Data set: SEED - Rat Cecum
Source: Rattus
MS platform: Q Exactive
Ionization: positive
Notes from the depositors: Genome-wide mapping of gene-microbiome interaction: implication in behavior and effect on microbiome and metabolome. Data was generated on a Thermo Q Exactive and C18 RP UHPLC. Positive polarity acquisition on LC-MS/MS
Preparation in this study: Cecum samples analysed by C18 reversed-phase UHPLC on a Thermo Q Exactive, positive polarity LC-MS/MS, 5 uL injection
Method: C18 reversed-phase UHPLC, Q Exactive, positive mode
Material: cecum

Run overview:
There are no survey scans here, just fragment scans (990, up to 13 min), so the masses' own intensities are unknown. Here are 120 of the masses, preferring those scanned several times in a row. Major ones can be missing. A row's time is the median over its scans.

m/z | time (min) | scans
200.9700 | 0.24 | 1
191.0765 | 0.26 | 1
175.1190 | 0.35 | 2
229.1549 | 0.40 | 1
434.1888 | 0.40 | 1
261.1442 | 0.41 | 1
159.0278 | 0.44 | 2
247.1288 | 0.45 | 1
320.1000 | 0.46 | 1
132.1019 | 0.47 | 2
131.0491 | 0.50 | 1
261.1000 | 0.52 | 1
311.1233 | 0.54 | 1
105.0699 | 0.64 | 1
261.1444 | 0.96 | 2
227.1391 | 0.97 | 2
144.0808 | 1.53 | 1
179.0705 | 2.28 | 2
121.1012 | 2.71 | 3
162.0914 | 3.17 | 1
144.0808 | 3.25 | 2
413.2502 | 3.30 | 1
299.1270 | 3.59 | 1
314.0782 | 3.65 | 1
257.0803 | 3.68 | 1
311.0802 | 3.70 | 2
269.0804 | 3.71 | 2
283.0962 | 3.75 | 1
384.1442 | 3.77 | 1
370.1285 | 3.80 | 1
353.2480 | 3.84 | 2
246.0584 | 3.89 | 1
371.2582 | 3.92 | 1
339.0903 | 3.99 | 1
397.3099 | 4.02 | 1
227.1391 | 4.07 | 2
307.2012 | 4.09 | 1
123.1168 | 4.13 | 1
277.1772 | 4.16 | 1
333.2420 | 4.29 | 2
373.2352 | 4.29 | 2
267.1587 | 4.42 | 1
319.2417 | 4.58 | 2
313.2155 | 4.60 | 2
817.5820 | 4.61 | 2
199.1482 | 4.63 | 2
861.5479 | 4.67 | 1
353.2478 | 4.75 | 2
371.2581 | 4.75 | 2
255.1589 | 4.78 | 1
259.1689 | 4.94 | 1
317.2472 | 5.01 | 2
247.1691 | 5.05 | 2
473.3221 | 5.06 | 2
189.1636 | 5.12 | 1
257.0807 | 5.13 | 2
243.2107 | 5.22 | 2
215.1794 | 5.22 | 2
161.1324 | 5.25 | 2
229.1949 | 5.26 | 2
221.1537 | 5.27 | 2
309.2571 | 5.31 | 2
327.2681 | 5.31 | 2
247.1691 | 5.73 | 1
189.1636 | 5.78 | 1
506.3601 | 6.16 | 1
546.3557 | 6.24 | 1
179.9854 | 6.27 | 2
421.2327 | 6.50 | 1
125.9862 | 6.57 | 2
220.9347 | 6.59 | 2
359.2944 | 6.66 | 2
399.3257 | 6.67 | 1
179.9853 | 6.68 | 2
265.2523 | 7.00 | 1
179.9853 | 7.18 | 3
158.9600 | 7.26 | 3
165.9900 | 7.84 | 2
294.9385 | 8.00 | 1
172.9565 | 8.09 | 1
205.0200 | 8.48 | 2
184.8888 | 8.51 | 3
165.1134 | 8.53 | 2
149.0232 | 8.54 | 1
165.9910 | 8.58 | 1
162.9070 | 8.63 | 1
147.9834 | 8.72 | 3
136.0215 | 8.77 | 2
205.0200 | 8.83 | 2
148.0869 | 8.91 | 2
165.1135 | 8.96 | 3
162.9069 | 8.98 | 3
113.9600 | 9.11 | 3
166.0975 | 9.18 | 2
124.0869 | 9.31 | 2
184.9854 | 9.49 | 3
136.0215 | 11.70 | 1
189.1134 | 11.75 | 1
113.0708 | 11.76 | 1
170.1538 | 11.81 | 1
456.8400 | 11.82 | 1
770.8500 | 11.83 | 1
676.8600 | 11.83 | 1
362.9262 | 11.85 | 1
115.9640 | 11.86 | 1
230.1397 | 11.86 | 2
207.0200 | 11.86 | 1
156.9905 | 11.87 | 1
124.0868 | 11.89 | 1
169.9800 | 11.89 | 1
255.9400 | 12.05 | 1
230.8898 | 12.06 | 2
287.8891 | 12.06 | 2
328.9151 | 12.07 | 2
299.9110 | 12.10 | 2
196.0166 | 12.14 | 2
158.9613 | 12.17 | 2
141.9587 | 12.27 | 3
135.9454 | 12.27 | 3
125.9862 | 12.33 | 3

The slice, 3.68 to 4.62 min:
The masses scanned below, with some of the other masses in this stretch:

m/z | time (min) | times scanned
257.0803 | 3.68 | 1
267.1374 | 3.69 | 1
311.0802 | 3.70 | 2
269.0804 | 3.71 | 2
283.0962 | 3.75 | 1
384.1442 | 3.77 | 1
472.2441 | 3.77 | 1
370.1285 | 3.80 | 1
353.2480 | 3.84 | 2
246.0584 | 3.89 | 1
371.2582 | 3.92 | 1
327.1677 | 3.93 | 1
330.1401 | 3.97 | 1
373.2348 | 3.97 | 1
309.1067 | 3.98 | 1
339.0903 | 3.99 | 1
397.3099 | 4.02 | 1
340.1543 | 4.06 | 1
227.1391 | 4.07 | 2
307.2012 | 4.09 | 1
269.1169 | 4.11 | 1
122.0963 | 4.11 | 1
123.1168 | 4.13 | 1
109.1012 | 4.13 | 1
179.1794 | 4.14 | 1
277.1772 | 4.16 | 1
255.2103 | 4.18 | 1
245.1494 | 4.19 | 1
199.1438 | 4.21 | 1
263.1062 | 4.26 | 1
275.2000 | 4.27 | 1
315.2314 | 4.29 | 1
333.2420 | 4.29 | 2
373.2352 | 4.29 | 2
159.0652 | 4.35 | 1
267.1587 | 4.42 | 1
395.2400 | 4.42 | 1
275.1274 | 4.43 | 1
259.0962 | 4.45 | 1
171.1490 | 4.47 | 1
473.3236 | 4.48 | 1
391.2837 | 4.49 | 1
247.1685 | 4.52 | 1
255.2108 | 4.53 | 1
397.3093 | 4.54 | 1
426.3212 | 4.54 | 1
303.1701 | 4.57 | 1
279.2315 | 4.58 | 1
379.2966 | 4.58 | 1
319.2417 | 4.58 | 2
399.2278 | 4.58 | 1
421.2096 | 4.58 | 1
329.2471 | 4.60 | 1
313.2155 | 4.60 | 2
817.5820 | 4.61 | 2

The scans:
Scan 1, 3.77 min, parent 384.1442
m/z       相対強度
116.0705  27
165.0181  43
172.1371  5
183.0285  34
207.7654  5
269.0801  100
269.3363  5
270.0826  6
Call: Best formula C21H21NO6 as [M+H]+; not identified further.
Annotated peaks: 269.0801 C16H13O4+; 183.0285 C8H7O5+; 165.0181 C8H5O4+; 116.0705 C5H10NO2+

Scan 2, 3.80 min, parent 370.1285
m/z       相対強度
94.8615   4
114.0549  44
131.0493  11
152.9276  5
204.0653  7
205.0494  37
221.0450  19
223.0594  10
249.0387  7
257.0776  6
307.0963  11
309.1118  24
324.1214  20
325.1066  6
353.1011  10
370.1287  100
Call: Ion formula C20H20NO6+; adduct and structure open. Estimated probability 0.94.
Annotated peaks: 370.1287 C20H20NO6+ (precursor); 353.1011 C20H17O6+ (NH3 lost); 325.1066 C19H17O5+ (CH3NO lost); 309.1118 C19H17O4+ (CH3NO2 lost); 307.0963 C19H15O4+ (CH5NO2 lost); 249.0387 C12H9O6+; 223.0594 C11H11O5+; 221.0450 C11H9O5+; 205.0494 C11H9O4+; 204.0653 C11H10NO3+; 131.0493 C9H7O+; 114.0549 C5H8NO2+

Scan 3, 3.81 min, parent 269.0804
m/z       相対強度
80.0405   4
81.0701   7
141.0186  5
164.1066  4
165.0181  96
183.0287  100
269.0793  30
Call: Ion formula probably C16H13O4+.

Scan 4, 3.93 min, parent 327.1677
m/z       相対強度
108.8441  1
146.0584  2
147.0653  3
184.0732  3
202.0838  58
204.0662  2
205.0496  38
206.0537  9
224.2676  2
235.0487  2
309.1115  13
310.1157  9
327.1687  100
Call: Ion formula C17H24N2NaO3+; adduct and structure open. This scan alone may not settle the call.

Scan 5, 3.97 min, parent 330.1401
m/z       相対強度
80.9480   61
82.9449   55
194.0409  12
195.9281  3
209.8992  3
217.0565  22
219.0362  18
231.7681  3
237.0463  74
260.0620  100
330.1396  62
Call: Ion formula C12H20N5O6+; adduct and structure open. This ion alone may not settle the call.

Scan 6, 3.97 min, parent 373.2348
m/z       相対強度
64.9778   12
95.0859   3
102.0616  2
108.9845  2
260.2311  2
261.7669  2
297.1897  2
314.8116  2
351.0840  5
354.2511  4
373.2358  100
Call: Ion formula probably C21H34NaO4+. This scan alone may not settle the call.

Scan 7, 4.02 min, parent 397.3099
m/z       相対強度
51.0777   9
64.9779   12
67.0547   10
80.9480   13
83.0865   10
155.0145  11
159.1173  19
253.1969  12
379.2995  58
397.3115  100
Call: Ion formula probably C27H41O2+. Estimated probability 0.88.
Annotated peaks: 397.3115 C27H41O2+ (precursor); 379.2995 C27H39O+ (H2O lost); 159.1173 C12H15+; 83.0865 C6H11+; 67.0547 C5H7+
Candidates for C27H40O2 [M+H]+, with the chance of each: 0.09 CC1=C(C=CC2=CCCC3(C)C2CCC3C(C)C=CC(O)C2CC2)CC(O)CC1; 0.04 C=C(C)CCC1=C(C)C2C(CC3C4CC=C5CC(O)CCC5(C)C4CCC32C)O1; 0.87 something else

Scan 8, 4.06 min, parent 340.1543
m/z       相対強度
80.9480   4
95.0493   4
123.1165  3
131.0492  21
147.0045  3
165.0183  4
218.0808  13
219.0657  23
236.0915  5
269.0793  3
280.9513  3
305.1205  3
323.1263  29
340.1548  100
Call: Likely formula C20H21NO4 ([M+H]+, ion C20H22NO4+). Estimated probability 0.89.
Annotated peaks: 340.1548 C20H22NO4+ (precursor); 236.0915 C12H14NO4+; 219.0657 C12H11O4+; 218.0808 C12H12NO3+; 165.0183 C8H5O4+; 131.0492 C9H7O+; 123.1165 C9H15+; 95.0493 C6H7O+
Candidates for C20H21NO4 [M+H]+, with the chance of each: 0.09 O=C1CC(c2ccccc2)Oc2cc(O)c(C3CCCCN3)c(O)c21 (in silico); 0.05 O=C1CC(c2ccccc2)Oc2c1c(O)cc(O)c2C1CCCCN1 (in silico); 0.86 something else

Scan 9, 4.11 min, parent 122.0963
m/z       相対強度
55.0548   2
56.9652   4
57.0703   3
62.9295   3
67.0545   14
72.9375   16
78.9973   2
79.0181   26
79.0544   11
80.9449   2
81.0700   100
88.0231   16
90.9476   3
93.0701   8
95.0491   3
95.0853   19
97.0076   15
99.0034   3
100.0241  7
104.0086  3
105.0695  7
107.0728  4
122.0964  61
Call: Ion formula C8H12N+; adduct and structure open. This scan alone may not settle the call. Estimated probability 0.96.
Annotated peaks: 122.0964 C8H12N+ (precursor); 105.0695 C8H9+ (NH3 lost); 95.0853 C7H11+ (HCN lost); 93.0701 C7H9+ (CH3N lost); 81.0700 C6H9+ (C2H3N lost); 79.0544 C6H7+ (C2H5N lost); 67.0545 C5H7+ (C3H5N lost)

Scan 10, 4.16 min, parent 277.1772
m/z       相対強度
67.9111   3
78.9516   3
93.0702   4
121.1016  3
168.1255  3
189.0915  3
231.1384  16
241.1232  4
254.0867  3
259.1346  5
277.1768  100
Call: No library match. Formula: undetermined. By mass alone: 121.1016 C9H13+, 93.0702 C7H9+.

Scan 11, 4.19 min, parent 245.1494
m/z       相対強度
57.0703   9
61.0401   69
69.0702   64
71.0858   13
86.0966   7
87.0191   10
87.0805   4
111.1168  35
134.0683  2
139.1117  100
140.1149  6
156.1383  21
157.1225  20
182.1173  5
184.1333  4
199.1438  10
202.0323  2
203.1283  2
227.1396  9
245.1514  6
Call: [M+H]+ of C11H20N2O4; best candidate, uncertain: 2-(carbamoylcarbamoyl)-2-ethyl-3-methylhexanoic acid, CCCC(C)C(CC)(C(=O)O)C(=O)NC(N)=O. Estimated probability 0.67. Likely class: Carboxylic acids and derivatives.
Annotated peaks: 245.1514 C11H21N2O4+ (precursor); 227.1396 C11H19N2O3+ (H2O lost); 199.1438 C10H19N2O2+ (CH2O2 lost); 182.1173 C10H16NO2+ (CH5NO2 lost); 157.1225 C9H17O2+ (C2H4N2O2 lost); 156.1383 C9H18NO+ (C2H3NO3 lost); 139.1117 C9H15O+; 111.1168 C8H15+; 87.0805 C5H11O+; 87.0191 C2H3N2O2+; 86.0966 C5H12N+; 71.0858 C5H11+; 69.0702 C5H9+; 57.0703 C4H9+
Candidates for C11H20N2O4 [M+H]+, with the chance of each: 0.67 2-(carbamoylcarbamoyl)-2-ethyl-3-methylhexanoic acid, CCCC(C)C(CC)(C(=O)O)C(=O)NC(N)=O; 0.33 something else

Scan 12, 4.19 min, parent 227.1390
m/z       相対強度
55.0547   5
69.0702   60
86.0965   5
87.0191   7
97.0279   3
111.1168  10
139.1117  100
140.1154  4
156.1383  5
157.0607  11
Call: [M+H]+ of C11H18N2O3; best candidate, uncertain: pentobarbital, CCCC(C)C1(CC)C(=O)NC(=O)NC1=O. Estimated probability 0.66. Likely class: Diazines.
Annotated peaks: 157.0607 C6H9N2O3+ (C5H10 lost); 156.1383 C9H18NO+ (C2HNO2 lost); 139.1117 C9H15O+ (C2H4N2O2 lost); 111.1168 C8H15+; 87.0191 C2H3N2O2+; 86.0965 C5H12N+; 69.0702 C5H9+; 55.0547 C4H7+
Candidates for C11H18N2O3 [M+H]+, with the chance of each: 0.66 pentobarbital, CCCC(C)C1(CC)C(=O)NC(=O)NC1=O; 0.20 Amobarbital, CCC1(CCC(C)C)C(=O)N=C(O)NC1=O; 0.14 something else

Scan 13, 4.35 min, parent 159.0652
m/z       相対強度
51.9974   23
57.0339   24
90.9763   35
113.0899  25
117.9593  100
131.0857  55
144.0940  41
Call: Reads as inorganic or metal-containing ion. This scan alone may not settle the call. Estimated probability 0.78.

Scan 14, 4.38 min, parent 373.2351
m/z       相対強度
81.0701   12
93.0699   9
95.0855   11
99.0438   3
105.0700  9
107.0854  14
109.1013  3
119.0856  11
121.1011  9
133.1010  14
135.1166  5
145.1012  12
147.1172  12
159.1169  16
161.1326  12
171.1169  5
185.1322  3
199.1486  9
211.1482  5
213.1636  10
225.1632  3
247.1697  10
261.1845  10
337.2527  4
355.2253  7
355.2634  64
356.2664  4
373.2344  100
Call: Ion formula probably C21H34NaO4+. Estimated probability 0.50.
Annotated peaks: 373.2344 C21H34NaO4+ (precursor); 355.2253 C21H32NaO3+ (H2O lost); 261.1845 C17H25O2+; 247.1697 C16H23O2+; 213.1636 C16H21+; 199.1486 C15H19+; 185.1322 C14H17+; 171.1169 C13H15+; 161.1326 C12H17+; 159.1169 C12H15+; 147.1172 C11H15+; 145.1012 C11H13+; 135.1166 C10H15+; 133.1010 C10H13+; 121.1011 C9H13+; 119.0856 C9H11+; 109.1013 C8H13+; 107.0854 C8H11+; 105.0700 C8H9+; 99.0438 C5H7O2+; 95.0855 C7H11+; 93.0699 C7H9+; 81.0701 C6H9+
Candidates for C21H34O4 [M+Na]+, with the chance of each: 0.38 Tetrahydrocorticosterone, CC12CC(O)C3C(CCC4CC(O)CCC43C)C1CCC2C(=O)CO; 0.62 something else

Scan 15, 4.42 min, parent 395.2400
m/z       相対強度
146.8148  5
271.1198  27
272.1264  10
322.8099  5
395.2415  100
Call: Ion formula probably C20H36NaO6+.

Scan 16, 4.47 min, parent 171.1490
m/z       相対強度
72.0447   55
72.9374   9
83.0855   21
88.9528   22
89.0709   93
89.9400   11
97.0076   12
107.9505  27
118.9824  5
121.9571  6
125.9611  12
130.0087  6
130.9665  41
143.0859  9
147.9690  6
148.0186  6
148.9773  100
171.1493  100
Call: Ion formula probably C9H19N2O+.

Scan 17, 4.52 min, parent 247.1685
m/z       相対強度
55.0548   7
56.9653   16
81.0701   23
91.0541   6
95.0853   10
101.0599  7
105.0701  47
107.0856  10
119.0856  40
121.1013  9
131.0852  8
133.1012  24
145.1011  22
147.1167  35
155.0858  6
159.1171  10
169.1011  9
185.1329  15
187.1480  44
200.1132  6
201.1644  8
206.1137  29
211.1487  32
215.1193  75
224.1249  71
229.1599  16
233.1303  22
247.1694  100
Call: Ion formula C16H23O2+; adduct and structure open. Estimated probability 0.98.
Annotated peaks: 247.1694 C16H23O2+ (precursor); 211.1487 C16H19+ (2 H2O lost); 201.1644 C15H21+ (CH2O2 lost); 187.1480 C14H19+ (C2H4O2 lost); 185.1329 C14H17+ (C2H6O2 lost); 169.1011 C13H13+; 159.1171 C12H15+ (C4H8O2 lost); 147.1167 C11H15+; 145.1011 C11H13+; 133.1012 C10H13+; 131.0852 C10H11+; 121.1013 C9H13+; 119.0856 C9H11+; 107.0856 C8H11+; 105.0701 C8H9+; 101.0599 C5H9O2+; 95.0853 C7H11+; 91.0541 C7H7+; 81.0701 C6H9+; 55.0548 C4H7+

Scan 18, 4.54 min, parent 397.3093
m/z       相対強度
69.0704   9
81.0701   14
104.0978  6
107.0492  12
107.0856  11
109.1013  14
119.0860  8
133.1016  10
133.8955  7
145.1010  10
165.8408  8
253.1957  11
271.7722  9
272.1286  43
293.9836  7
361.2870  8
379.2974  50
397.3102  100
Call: Ion formula C27H41O2+; adduct and structure open. This scan alone may not settle the call.

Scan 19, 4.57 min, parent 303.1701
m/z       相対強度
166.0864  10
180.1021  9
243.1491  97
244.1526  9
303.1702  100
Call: [M+H]+ of C17H22N2O3; a weak lead is CCC1=C(C)C(=O)NC1=Cc1[nH]c(C)c(CCC(=O)O)c1C or something close to it. Estimated probability 0.51. Likely class: Tetrapyrroles and derivatives.
Annotated peaks: 303.1702 C17H23N2O3+ (precursor); 243.1491 C15H19N2O+ (C2H4O2 lost); 180.1021 C10H14NO2+; 166.0864 C9H12NO2+
Candidates for C17H22N2O3 [M+H]+, with the chance of each: 0.29 CCC1=C(C)C(=O)NC1=Cc1[nH]c(C)c(CCC(=O)O)c1C; 0.05 CCC1=C(CC)C(=Cc2[nH]cc(CCC(=O)O)c2C)NC1=O; 0.04 CCC1=C(C)C(=O)NC1=Cc1cc(C)c(CCCC(=O)O)[nH]1; 0.62 something else

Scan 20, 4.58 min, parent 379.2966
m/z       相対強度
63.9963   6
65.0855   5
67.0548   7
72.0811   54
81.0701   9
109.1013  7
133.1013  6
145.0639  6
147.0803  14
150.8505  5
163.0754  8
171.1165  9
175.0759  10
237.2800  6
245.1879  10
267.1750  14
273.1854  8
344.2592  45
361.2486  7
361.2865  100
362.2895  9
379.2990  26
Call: Likely formula C22H38N2O3 ([M+H]+, ion C22H39N2O3+).

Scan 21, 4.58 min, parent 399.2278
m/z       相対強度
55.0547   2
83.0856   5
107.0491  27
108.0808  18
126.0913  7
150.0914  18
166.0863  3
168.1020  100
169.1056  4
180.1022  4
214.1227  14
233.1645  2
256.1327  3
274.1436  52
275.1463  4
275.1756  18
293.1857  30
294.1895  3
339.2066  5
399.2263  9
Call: Likely formula C23H30N2O4 ([M+H]+, ion C23H31N2O4+). Estimated probability 0.84.
Annotated peaks: 399.2263 C23H31N2O4+ (precursor); 339.2066 C21H27N2O2+ (C2H4O2 lost); 293.1857 C16H25N2O3+; 275.1756 C16H23N2O2+; 274.1436 C16H20NO3+; 214.1227 C14H16NO+; 180.1022 C10H14NO2+; 168.1020 C9H14NO2+; 150.0914 C9H12NO+; 126.0913 C7H12NO+; 108.0808 C7H10N+; 107.0491 C7H7O+; 83.0856 C6H11+

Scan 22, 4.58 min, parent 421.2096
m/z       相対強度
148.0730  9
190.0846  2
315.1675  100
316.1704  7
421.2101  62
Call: Comes out with scan 21, and the two masses fit one molecule, C23H30N2O4, as [M+H]+ there and [M+Na]+ here. The ion is then C23H30N2NaO4+.
Annotated peaks: 421.2101 C23H30N2NaO4+ (precursor); 315.1675 C16H24N2NaO3+; 148.0730 C7H11NNaO+

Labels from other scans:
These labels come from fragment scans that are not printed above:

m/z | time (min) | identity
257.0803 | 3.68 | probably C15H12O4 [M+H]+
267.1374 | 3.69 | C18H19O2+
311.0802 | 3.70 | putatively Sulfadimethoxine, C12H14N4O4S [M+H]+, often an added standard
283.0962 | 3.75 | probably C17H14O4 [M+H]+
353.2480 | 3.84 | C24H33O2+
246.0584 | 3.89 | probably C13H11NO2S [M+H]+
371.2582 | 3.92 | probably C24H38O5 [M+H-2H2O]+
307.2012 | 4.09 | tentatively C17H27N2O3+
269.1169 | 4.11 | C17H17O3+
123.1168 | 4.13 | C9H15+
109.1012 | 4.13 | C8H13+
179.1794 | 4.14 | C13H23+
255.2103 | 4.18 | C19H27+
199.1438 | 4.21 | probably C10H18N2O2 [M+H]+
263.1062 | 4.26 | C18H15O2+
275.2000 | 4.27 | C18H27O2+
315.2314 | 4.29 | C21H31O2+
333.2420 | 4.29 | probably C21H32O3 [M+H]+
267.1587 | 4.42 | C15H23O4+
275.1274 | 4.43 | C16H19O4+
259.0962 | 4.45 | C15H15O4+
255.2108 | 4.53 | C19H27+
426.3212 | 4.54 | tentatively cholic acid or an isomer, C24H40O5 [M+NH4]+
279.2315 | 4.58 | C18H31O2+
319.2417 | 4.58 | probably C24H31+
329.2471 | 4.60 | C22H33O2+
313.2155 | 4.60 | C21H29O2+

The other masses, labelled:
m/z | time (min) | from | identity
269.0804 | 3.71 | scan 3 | tentatively C16H13O4+
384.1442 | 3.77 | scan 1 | probably C21H21NO6 [M+H]+
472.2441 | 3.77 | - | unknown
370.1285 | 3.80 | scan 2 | C20H20NO6+
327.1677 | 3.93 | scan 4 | probably C17H24N2NaO3+
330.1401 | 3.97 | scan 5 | probably C12H20N5O6+
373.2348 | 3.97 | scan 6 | tentatively C21H34NaO4+
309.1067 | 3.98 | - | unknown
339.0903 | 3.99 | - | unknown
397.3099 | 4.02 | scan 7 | tentatively C27H41O2+
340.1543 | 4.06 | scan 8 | probably C20H21NO4 [M+H]+
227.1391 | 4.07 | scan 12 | tentatively pentobarbital, C11H18N2O3 [M+H]+
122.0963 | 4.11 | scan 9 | probably C8H12N+
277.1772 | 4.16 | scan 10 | unknown
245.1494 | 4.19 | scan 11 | tentatively 2-(carbamoylcarbamoyl)-2-ethyl-3-methylhexanoic acid, C11H20N2O4 [M+H]+
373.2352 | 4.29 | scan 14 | tentatively C21H34NaO4+
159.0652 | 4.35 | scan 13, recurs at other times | probably an inorganic or metal-containing ion (perhaps background, or a peak's tail)
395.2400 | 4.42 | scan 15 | tentatively C20H36NaO6+
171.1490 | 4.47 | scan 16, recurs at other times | tentatively C9H19N2O+ (perhaps background, or a peak's tail)
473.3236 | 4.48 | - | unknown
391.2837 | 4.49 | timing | probably [M+H-H2O]+ of the molecule that gives 426.3212 (tentatively cholic acid or an isomer)
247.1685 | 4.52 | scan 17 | C16H23O2+
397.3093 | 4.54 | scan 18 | probably C27H41O2+
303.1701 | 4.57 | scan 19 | tentatively CCC1=C(C)C(=O)NC1=Cc1[nH]c(C)c(CCC(=O)O)c1C or an isomer, C17H22N2O3 [M+H]+
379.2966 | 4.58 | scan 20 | probably C22H38N2O3 [M+H]+
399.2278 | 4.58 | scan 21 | probably C23H30N2O4 [M+H]+
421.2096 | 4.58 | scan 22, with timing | probably [M+Na]+ of the molecule that gives 399.2278 (C23H30N2O4)
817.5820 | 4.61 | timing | probably [2M+H]+ of the molecule that gives 426.3212 (tentatively cholic acid or an isomer)

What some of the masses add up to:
- At 4.54 min, 3 masses probably come from one molecule, tentatively cholic acid or an isomer (C24H40O5): 426.3212 [M+NH4]+, 391.2837 [M+H-H2O]+ and 817.5820 [2M+H]+.
- At 4.58 min, 2 masses probably come from one molecule, C23H30N2O4: 399.2278 [M+H]+ and 421.2096 [M+Na]+.